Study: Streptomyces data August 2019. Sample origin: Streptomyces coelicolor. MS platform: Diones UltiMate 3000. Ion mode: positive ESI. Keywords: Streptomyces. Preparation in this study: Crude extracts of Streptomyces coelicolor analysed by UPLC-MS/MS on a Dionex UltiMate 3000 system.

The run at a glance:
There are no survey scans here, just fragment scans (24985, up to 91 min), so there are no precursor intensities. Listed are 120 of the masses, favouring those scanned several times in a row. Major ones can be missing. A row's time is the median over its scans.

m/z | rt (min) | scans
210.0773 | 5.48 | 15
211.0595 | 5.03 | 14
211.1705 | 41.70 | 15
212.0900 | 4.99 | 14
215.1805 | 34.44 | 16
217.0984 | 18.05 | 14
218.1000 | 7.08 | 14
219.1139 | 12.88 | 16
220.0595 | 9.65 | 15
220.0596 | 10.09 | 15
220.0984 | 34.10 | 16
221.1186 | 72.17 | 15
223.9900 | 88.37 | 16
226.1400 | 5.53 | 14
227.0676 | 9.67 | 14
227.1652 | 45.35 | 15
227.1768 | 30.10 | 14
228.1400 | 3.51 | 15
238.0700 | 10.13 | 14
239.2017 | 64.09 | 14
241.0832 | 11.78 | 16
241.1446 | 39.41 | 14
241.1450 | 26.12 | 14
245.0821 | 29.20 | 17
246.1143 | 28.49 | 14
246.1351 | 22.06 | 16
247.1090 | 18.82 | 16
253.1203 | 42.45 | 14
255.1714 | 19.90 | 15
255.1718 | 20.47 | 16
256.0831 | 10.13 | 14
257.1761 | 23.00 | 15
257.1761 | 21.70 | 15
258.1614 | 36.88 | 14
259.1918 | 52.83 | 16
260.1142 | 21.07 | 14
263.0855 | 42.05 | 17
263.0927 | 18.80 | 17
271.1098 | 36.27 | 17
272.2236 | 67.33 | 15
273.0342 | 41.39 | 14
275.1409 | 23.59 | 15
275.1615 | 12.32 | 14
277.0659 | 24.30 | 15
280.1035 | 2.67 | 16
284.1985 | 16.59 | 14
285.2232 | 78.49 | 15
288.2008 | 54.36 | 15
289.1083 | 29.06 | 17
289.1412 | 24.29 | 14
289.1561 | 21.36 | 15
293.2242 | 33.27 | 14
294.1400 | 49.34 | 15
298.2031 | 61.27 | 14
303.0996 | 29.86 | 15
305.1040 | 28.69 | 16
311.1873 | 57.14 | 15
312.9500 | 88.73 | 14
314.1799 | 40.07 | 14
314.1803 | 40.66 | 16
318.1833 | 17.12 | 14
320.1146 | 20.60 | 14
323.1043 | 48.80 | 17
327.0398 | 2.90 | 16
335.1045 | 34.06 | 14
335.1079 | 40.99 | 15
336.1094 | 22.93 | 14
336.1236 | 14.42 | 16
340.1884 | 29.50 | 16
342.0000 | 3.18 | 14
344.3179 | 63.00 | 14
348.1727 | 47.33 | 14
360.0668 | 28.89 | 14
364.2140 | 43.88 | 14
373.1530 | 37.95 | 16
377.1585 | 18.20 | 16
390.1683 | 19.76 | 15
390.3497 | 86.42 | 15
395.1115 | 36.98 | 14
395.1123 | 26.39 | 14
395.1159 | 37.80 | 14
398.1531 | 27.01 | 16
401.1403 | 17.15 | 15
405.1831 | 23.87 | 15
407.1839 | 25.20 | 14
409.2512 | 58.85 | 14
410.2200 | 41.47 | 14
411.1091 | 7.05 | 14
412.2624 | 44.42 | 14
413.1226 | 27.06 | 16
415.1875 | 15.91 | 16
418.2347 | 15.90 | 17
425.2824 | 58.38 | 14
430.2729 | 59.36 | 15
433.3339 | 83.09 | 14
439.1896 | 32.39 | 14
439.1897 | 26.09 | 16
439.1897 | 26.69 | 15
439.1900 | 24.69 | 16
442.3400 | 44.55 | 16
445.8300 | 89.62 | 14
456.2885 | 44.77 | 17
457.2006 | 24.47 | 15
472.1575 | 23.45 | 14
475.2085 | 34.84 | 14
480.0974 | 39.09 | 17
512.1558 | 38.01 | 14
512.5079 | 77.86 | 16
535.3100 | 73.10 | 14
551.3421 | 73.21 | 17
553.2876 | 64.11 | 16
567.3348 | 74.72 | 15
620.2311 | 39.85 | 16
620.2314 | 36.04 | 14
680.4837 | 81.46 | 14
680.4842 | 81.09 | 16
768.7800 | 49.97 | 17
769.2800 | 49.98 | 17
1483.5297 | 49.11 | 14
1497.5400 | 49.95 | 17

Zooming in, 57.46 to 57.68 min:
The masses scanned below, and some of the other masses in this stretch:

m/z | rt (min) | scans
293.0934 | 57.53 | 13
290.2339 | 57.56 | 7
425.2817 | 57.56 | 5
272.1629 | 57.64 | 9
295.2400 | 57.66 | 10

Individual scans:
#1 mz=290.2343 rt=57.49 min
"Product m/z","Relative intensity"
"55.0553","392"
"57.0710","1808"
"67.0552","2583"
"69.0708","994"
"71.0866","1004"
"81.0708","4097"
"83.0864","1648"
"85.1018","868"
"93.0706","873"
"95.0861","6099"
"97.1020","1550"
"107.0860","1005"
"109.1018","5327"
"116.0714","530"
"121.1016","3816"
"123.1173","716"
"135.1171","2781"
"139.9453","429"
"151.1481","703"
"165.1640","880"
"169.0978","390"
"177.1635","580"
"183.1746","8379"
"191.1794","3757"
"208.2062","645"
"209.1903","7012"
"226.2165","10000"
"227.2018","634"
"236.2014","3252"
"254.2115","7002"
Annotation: Likely formula C15H31NO4 ([M+H]+, ion C15H32NO4+). Estimated probability 0.88.
Peaks: 254.2115 C15H28NO2+ (loss of 2 H2O) | 236.2014 C15H26NO+ (loss of 3 H2O) | 227.2018 C14H27O2+ (loss of CH5NO2) | 226.2165 C14H28NO+ (loss of CH2O2 + H2O) | 209.1903 C14H25O+ | 208.2062 C14H26N+ | 191.1794 C14H23+ | 183.1746 C12H23O+ | 177.1635 C13H21+ | 165.1640 C12H21+ | 151.1481 C11H19+ | 135.1171 C10H15+ | 123.1173 C9H15+ | 121.1016 C9H13+ | 116.0714 C5H10NO2+ | 109.1018 C8H13+ | 107.0860 C8H11+ | 97.1020 C7H13+ | 95.0861 C7H11+ | 93.0706 C7H9+ | 85.1018 C6H13+ | 83.0864 C6H11+ | 81.0708 C6H9+ | 71.0866 C5H11+ | 69.0708 C5H9+ | 67.0552 C5H7+ | 57.0710 C4H9+

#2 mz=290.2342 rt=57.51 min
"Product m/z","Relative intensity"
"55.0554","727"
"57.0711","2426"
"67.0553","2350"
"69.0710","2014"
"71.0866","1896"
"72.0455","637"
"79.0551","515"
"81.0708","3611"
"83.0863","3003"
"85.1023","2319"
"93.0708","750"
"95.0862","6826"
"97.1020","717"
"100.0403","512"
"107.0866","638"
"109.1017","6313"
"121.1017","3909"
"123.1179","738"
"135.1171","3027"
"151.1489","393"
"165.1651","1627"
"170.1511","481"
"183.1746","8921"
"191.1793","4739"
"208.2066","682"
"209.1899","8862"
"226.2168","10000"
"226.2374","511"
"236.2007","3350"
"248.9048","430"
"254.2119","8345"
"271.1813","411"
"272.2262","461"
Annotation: The ion is C15H32NO4+. Estimated probability 0.98.
Peaks: 254.2119 C15H28NO2+ (loss of 2 H2O) | 236.2007 C15H26NO+ (loss of 3 H2O) | 226.2168 C14H28NO+ (loss of CH2O2 + H2O) | 209.1899 C14H25O+ | 208.2066 C14H26N+ | 191.1793 C14H23+ | 183.1746 C12H23O+ | 165.1651 C12H21+ | 135.1171 C10H15+ | 123.1179 C9H15+ | 121.1017 C9H13+ | 109.1017 C8H13+ | 107.0866 C8H11+ | 100.0403 C4H6NO2+ | 97.1020 C7H13+ | 95.0862 C7H11+ | 93.0708 C7H9+ | 85.1023 C6H13+ | 83.0863 C6H11+ | 81.0708 C6H9+ | 79.0551 C6H7+ | 72.0455 C3H6NO+ | 71.0866 C5H11+ | 69.0710 C5H9+ | 67.0553 C5H7+ | 55.0554 C4H7+

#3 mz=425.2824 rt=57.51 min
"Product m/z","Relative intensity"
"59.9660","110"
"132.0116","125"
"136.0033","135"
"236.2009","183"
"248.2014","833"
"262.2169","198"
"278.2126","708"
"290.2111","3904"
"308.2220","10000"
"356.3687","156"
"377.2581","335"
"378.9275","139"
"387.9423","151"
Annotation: Likely formula C26H36N2O3 ([M+H]+, ion C26H37N2O3+). Estimated probability 0.90.
Peaks: 308.2220 C18H30NO3+ | 290.2111 C18H28NO2+ | 278.2126 C17H28NO2+ | 248.2014 C16H26NO+

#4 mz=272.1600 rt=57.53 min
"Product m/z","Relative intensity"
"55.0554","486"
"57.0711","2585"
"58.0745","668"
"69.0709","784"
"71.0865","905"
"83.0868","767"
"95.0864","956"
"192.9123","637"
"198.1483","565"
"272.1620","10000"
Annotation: Fragments with one fitting formula: 95.0864 C7H11+, 71.0865 C5H11+, 69.0709 C5H9+.

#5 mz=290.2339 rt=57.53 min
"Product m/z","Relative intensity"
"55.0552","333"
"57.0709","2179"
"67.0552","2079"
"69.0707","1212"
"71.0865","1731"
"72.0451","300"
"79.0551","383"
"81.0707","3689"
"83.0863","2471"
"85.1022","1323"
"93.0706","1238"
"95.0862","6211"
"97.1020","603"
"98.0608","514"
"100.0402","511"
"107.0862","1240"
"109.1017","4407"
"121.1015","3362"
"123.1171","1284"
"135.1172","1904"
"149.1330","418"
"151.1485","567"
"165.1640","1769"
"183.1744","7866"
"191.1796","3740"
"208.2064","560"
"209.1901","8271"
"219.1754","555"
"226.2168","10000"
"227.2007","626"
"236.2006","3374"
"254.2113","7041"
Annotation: Likely formula C15H31NO4 ([M+H]+, ion C15H32NO4+). Estimated probability 0.88.
Peaks: 254.2113 C15H28NO2+ (loss of 2 H2O) | 236.2006 C15H26NO+ (loss of 3 H2O) | 227.2007 C14H27O2+ (loss of CH5NO2) | 226.2168 C14H28NO+ (loss of CH2O2 + H2O) | 219.1754 C15H23O+ | 209.1901 C14H25O+ | 208.2064 C14H26N+ | 191.1796 C14H23+ | 183.1744 C12H23O+ | 165.1640 C12H21+ | 151.1485 C11H19+ | 149.1330 C11H17+ | 135.1172 C10H15+ | 123.1171 C9H15+ | 121.1015 C9H13+ | 109.1017 C8H13+ | 107.0862 C8H11+ | 100.0402 C4H6NO2+ | 98.0608 C5H8NO+ | 97.1020 C7H13+ | 95.0862 C7H11+ | 93.0706 C7H9+ | 85.1022 C6H13+ | 83.0863 C6H11+ | 81.0707 C6H9+ | 71.0865 C5H11+ | 69.0707 C5H9+ | 67.0552 C5H7+ | 57.0709 C4H9+

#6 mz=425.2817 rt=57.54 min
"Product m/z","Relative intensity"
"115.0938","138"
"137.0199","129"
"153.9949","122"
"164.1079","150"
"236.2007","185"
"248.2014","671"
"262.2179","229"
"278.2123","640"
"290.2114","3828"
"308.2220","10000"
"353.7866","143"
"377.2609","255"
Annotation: Likely formula C26H36N2O3 ([M+H]+, ion C26H37N2O3+). Estimated probability 0.90.
Peaks: 308.2220 C18H30NO3+ | 290.2114 C18H28NO2+ | 278.2123 C17H28NO2+ | 248.2014 C16H26NO+

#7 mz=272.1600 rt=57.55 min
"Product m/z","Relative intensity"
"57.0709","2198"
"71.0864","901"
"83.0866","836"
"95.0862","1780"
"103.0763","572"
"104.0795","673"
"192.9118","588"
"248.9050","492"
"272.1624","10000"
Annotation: Fragments with one fitting formula: 103.0763 C5H11O2+, 95.0862 C7H11+, 83.0866 C6H11+, 71.0864 C5H11+, 57.0709 C4H9+.

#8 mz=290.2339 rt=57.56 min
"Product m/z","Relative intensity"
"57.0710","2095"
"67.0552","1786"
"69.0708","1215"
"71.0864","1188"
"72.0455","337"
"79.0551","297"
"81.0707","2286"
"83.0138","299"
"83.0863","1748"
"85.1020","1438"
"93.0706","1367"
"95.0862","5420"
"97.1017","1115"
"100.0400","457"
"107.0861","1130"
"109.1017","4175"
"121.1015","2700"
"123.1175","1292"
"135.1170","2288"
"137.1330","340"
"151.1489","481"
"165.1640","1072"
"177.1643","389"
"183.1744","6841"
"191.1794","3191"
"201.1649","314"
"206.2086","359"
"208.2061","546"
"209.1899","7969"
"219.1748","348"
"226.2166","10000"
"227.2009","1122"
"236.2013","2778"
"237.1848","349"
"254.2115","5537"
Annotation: Likely formula C15H31NO4 ([M+H]+, ion C15H32NO4+). Estimated probability 0.88.
Peaks: 254.2115 C15H28NO2+ (loss of 2 H2O) | 236.2013 C15H26NO+ (loss of 3 H2O) | 227.2009 C14H27O2+ (loss of CH5NO2) | 226.2166 C14H28NO+ (loss of CH2O2 + H2O) | 209.1899 C14H25O+ | 208.2061 C14H26N+ | 191.1794 C14H23+ | 183.1744 C12H23O+ | 165.1640 C12H21+ | 151.1489 C11H19+ | 135.1170 C10H15+ | 123.1175 C9H15+ | 121.1015 C9H13+ | 109.1017 C8H13+ | 107.0861 C8H11+ | 100.0400 C4H6NO2+ | 97.1017 C7H13+ | 95.0862 C7H11+ | 93.0706 C7H9+ | 85.1020 C6H13+ | 83.0863 C6H11+ | 81.0707 C6H9+ | 71.0864 C5H11+ | 69.0708 C5H9+ | 67.0552 C5H7+ | 57.0710 C4H9+

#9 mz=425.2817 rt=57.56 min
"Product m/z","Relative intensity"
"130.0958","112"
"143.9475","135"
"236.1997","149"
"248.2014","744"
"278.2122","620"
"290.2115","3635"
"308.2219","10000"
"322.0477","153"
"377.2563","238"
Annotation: Likely formula C26H36N2O3 ([M+H]+, ion C26H37N2O3+). Estimated probability 0.90.
Peaks: 308.2219 C18H30NO3+ | 290.2115 C18H28NO2+ | 278.2122 C17H28NO2+ | 248.2014 C16H26NO+

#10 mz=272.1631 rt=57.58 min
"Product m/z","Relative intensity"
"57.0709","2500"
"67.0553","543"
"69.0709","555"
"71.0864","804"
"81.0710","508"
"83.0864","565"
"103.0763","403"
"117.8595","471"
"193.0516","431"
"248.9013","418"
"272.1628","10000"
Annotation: Likely formula C15H23NO2 ([M+Na]+, ion C15H23NNaO2+). This ion alone may not settle the call. Estimated probability 0.88.
Peaks: 272.1628 precursor | 103.0763 C5H11O2+ | 83.0864 C6H11+ | 81.0710 C6H9+ | 71.0864 C5H11+ | 69.0709 C5H9+ | 67.0553 C5H7+ | 57.0709 C4H9+

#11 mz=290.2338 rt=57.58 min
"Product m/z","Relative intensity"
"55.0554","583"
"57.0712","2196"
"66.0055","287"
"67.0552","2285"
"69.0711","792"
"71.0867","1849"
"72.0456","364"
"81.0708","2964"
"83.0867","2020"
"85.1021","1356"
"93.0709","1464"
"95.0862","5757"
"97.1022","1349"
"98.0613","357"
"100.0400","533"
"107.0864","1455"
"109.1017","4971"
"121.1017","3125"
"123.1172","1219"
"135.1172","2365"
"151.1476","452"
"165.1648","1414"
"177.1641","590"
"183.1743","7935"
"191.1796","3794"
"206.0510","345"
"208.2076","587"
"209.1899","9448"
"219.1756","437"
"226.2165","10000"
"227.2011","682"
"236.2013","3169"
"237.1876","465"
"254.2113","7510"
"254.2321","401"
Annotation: Likely formula C15H31NO4 ([M+H]+, ion C15H32NO4+). Estimated probability 0.88.
Peaks: 254.2113 C15H28NO2+ (loss of 2 H2O) | 236.2013 C15H26NO+ (loss of 3 H2O) | 227.2011 C14H27O2+ (loss of CH5NO2) | 226.2165 C14H28NO+ (loss of CH2O2 + H2O) | 219.1756 C15H23O+ | 209.1899 C14H25O+ | 208.2076 C14H26N+ | 191.1796 C14H23+ | 183.1743 C12H23O+ | 177.1641 C13H21+ | 165.1648 C12H21+ | 151.1476 C11H19+ | 135.1172 C10H15+ | 123.1172 C9H15+ | 121.1017 C9H13+ | 109.1017 C8H13+ | 107.0864 C8H11+ | 100.0400 C4H6NO2+ | 97.1022 C7H13+ | 95.0862 C7H11+ | 93.0709 C7H9+ | 85.1021 C6H13+ | 83.0867 C6H11+ | 81.0708 C6H9+ | 69.0711 C5H9+ | 67.0552 C5H7+

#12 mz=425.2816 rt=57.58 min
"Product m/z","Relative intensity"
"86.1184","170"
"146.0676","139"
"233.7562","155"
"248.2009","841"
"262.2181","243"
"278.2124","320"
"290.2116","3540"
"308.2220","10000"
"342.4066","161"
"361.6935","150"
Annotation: Likely formula C26H36N2O3 ([M+H]+, ion C26H37N2O3+). Estimated probability 0.89.
Peaks: 308.2220 C18H30NO3+ | 290.2116 C18H28NO2+ | 248.2009 C16H26NO+

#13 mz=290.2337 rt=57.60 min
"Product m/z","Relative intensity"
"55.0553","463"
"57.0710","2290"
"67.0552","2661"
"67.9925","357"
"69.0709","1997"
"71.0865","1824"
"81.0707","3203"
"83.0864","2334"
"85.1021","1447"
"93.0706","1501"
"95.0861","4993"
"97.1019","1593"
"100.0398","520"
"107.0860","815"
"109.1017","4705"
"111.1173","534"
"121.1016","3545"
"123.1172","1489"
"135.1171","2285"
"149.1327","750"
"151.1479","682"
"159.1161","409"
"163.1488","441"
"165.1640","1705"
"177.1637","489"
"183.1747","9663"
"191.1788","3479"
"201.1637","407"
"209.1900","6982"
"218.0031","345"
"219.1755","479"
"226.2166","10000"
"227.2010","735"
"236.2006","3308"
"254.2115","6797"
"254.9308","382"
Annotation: Likely formula C15H31NO4 ([M+H]+, ion C15H32NO4+). Estimated probability 0.88.
Peaks: 254.2115 C15H28NO2+ (loss of 2 H2O) | 236.2006 C15H26NO+ (loss of 3 H2O) | 227.2010 C14H27O2+ (loss of CH5NO2) | 226.2166 C14H28NO+ (loss of CH2O2 + H2O) | 219.1755 C15H23O+ | 209.1900 C14H25O+ | 201.1637 C15H21+ | 183.1747 C12H23O+ | 177.1637 C13H21+ | 165.1640 C12H21+ | 163.1488 C12H19+ | 151.1479 C11H19+ | 149.1327 C11H17+ | 135.1171 C10H15+ | 123.1172 C9H15+ | 121.1016 C9H13+ | 111.1173 C8H15+ | 109.1017 C8H13+ | 107.0860 C8H11+ | 100.0398 C4H6NO2+ | 97.1019 C7H13+ | 95.0861 C7H11+ | 93.0706 C7H9+ | 85.1021 C6H13+ | 83.0864 C6H11+ | 81.0707 C6H9+ | 71.0865 C5H11+ | 69.0709 C5H9+ | 67.0552 C5H7+ | 57.0710 C4H9+ | 55.0553 C4H7+

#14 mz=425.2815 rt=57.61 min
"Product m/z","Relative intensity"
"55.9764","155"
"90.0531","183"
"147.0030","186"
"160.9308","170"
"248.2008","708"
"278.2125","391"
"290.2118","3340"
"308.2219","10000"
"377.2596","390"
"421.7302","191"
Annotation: Likely formula C26H36N2O3 ([M+H]+, ion C26H37N2O3+). Estimated probability 0.89.
Peaks: 308.2219 C18H30NO3+ | 290.2118 C18H28NO2+ | 248.2008 C16H26NO+

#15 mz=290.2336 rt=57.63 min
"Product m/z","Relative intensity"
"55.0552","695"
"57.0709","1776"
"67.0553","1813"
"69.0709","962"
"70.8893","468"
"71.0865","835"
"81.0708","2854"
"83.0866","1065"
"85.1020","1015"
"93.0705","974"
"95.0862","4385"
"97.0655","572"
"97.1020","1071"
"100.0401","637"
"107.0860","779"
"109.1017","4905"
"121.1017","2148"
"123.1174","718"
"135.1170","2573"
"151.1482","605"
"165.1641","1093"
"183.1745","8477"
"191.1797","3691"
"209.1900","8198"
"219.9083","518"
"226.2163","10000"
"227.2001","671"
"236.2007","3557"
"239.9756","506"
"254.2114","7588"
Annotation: Likely formula C15H31NO4 ([M+H]+, ion C15H32NO4+). Estimated probability 0.88.
Peaks: 254.2114 C15H28NO2+ (loss of 2 H2O) | 236.2007 C15H26NO+ (loss of 3 H2O) | 227.2001 C14H27O2+ (loss of CH5NO2) | 226.2163 C14H28NO+ (loss of CH2O2 + H2O) | 209.1900 C14H25O+ | 191.1797 C14H23+ | 183.1745 C12H23O+ | 165.1641 C12H21+ | 151.1482 C11H19+ | 135.1170 C10H15+ | 123.1174 C9H15+ | 121.1017 C9H13+ | 109.1017 C8H13+ | 107.0860 C8H11+ | 100.0401 C4H6NO2+ | 97.1020 C7H13+ | 97.0655 C6H9O+ | 95.0862 C7H11+ | 93.0705 C7H9+ | 85.1020 C6H13+ | 83.0866 C6H11+ | 81.0708 C6H9+ | 71.0865 C5H11+ | 69.0709 C5H9+ | 67.0553 C5H7+ | 57.0709 C4H9+ | 55.0552 C4H7+

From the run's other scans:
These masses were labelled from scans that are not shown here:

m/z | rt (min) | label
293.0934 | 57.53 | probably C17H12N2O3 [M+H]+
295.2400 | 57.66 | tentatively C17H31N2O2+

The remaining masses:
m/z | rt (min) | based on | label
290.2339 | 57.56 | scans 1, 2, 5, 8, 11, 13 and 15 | probably C15H31NO4 [M+H]+
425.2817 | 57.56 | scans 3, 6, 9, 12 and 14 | probably C26H36N2O3 [M+H]+
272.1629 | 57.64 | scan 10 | probably C15H23NO2 [M+Na]+